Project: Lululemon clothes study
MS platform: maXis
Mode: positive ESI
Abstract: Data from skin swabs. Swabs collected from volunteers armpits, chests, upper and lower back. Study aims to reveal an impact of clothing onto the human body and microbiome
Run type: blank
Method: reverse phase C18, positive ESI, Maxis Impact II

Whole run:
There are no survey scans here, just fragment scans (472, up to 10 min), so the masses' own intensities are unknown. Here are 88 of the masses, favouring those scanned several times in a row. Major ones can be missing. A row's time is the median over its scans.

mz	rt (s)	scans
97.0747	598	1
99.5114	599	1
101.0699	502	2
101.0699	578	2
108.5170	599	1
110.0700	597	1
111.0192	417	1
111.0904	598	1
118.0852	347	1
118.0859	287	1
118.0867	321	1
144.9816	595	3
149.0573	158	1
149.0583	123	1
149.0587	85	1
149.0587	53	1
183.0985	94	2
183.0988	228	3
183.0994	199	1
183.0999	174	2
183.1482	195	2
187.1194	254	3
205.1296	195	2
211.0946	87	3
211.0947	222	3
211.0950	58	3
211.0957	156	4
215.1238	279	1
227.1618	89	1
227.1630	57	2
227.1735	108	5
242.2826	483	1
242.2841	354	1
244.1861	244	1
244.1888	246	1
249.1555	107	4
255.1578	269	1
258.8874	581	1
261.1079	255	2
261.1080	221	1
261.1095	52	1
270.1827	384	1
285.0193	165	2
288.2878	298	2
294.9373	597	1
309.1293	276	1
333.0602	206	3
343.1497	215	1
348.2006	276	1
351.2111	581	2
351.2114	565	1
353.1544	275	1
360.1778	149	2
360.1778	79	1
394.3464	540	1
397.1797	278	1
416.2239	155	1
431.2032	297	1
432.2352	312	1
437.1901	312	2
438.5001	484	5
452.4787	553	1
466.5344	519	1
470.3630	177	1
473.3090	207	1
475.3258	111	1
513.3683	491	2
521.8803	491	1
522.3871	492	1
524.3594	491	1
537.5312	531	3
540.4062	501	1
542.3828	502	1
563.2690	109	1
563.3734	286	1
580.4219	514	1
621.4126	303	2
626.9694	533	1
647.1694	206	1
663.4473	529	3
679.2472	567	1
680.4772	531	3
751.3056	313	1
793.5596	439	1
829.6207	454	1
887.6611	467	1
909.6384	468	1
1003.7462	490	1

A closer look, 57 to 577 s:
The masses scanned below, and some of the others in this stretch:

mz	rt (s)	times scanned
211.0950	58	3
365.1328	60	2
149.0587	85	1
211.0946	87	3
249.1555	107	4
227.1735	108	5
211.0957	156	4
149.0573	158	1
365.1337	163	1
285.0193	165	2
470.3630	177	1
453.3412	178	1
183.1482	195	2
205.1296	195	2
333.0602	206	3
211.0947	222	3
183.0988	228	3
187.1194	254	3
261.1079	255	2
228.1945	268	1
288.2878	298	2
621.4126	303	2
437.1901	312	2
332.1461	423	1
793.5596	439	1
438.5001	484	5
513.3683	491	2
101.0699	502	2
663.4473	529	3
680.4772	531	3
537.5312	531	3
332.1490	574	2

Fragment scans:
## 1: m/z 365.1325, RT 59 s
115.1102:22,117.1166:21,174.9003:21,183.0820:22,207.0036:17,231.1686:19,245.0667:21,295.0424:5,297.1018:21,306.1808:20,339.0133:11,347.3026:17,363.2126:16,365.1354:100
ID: Tentative formulas, best first: C17H21N2O7+, score 0.12.

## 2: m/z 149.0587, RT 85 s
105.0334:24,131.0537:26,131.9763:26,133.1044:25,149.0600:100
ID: Tentative composition C9H9O2+.

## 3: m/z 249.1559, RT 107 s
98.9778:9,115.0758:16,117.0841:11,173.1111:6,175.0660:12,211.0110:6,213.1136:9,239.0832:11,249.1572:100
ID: Ion formula C12H22N2NaO2+; adduct and structure open. This ion alone may not settle the call.

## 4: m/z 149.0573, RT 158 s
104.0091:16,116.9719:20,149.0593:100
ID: Tentative composition C7H10NaO2+. This ion alone may not settle the call.

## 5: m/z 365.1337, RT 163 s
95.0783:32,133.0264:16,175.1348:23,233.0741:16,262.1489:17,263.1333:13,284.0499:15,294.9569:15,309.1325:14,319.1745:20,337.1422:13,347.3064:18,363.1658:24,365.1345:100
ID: Losses from the precursor: CO to 337.1422.

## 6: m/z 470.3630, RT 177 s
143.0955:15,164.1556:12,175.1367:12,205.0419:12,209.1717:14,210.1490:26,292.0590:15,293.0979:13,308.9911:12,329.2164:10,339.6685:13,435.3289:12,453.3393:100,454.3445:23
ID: Tentative composition C30H48NO3+. (p = 0.51).
Fragment ions: 210.1490 C12H20NO2+; 435.3289 C30H43O2+ (loss of H2O + NH3); 453.3393 C30H45O3+ (loss of NH3)

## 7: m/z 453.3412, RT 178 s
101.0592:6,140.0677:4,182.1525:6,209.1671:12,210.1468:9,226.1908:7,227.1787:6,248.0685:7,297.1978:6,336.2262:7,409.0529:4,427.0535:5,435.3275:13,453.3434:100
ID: Tentative composition C24H45N4O4+. This scan alone may not settle the call.

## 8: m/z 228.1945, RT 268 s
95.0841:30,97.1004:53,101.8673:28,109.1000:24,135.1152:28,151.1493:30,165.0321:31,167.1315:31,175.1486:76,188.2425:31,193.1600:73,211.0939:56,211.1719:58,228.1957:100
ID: Tentative composition C13H26NO2+. (p = 0.89).
Fragment ions: 95.0841 C7H11+; 97.1004 C7H13+; 109.1000 C8H13+; 135.1152 C10H15+; 151.1493 C11H19+ (loss of C2H7NO2); 175.1486 C13H19+ (loss of 2 H2O + NH3); 193.1600 C13H21O+ (loss of H2O + NH3); 211.1719 C13H23O2+ (loss of NH3); 228.1957 C13H26NO2+ precursor

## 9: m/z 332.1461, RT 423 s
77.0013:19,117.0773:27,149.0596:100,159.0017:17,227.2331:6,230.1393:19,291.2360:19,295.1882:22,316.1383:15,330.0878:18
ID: Tentative formulas, best first: C18H22NO5+, score 0.10.

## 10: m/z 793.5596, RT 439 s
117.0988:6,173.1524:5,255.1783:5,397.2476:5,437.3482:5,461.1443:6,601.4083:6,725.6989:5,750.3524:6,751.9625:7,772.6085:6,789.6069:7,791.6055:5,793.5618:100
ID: Ion formula C40H82NaO13+; adduct and structure open. This ion alone may not settle the call.

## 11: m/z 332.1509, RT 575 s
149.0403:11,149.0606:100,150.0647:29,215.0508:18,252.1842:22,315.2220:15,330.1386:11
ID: Tentative composition C18H22NO5+. This scan alone may not settle the call. (p = 0.77).
Fragment ions: 149.0606 C9H9O2+

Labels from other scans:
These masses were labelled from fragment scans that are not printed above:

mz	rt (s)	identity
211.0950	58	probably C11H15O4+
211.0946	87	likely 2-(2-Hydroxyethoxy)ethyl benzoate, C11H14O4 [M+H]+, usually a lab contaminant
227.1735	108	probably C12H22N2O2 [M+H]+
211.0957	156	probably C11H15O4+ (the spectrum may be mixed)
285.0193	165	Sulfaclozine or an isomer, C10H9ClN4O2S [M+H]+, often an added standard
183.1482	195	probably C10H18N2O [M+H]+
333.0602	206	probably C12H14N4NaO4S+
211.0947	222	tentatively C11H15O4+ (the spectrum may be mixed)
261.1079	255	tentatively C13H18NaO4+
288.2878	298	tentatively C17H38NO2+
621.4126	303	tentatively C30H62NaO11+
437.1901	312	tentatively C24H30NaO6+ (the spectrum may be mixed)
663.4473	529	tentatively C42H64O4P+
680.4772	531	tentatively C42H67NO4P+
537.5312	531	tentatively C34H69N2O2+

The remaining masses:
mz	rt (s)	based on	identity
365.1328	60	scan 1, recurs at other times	unlabelled (perhaps background, or a peak's tail)
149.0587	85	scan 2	tentatively C9H9O2+
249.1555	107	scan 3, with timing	probably [M+Na]+ of the molecule that gives 227.1735 (C12H22N2O2)
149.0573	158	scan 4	tentatively C7H10NaO2+
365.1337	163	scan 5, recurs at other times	unlabelled (perhaps background, or a peak's tail)
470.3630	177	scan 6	tentatively C30H48NO3+
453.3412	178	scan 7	tentatively C24H45N4O4+
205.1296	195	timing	probably [M+Na]+ of the molecule that gives 183.1482 (C10H18N2O)
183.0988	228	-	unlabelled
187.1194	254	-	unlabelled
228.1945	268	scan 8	tentatively C13H26NO2+
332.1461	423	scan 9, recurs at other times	unlabelled (perhaps background, or a peak's tail)
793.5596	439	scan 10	probably C40H82NaO13+
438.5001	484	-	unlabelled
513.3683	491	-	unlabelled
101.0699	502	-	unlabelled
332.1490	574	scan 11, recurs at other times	tentatively C18H22NO5+ (perhaps background, or a peak's tail)

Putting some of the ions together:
- At 108 s, 2 masses probably come from one molecule, C12H22N2O2: 227.1735 [M+H]+ and 249.1555 [M+Na]+.
- At 195 s, 2 masses probably come from one molecule, C10H18N2O: 183.1482 [M+H]+ and 205.1296 [M+Na]+.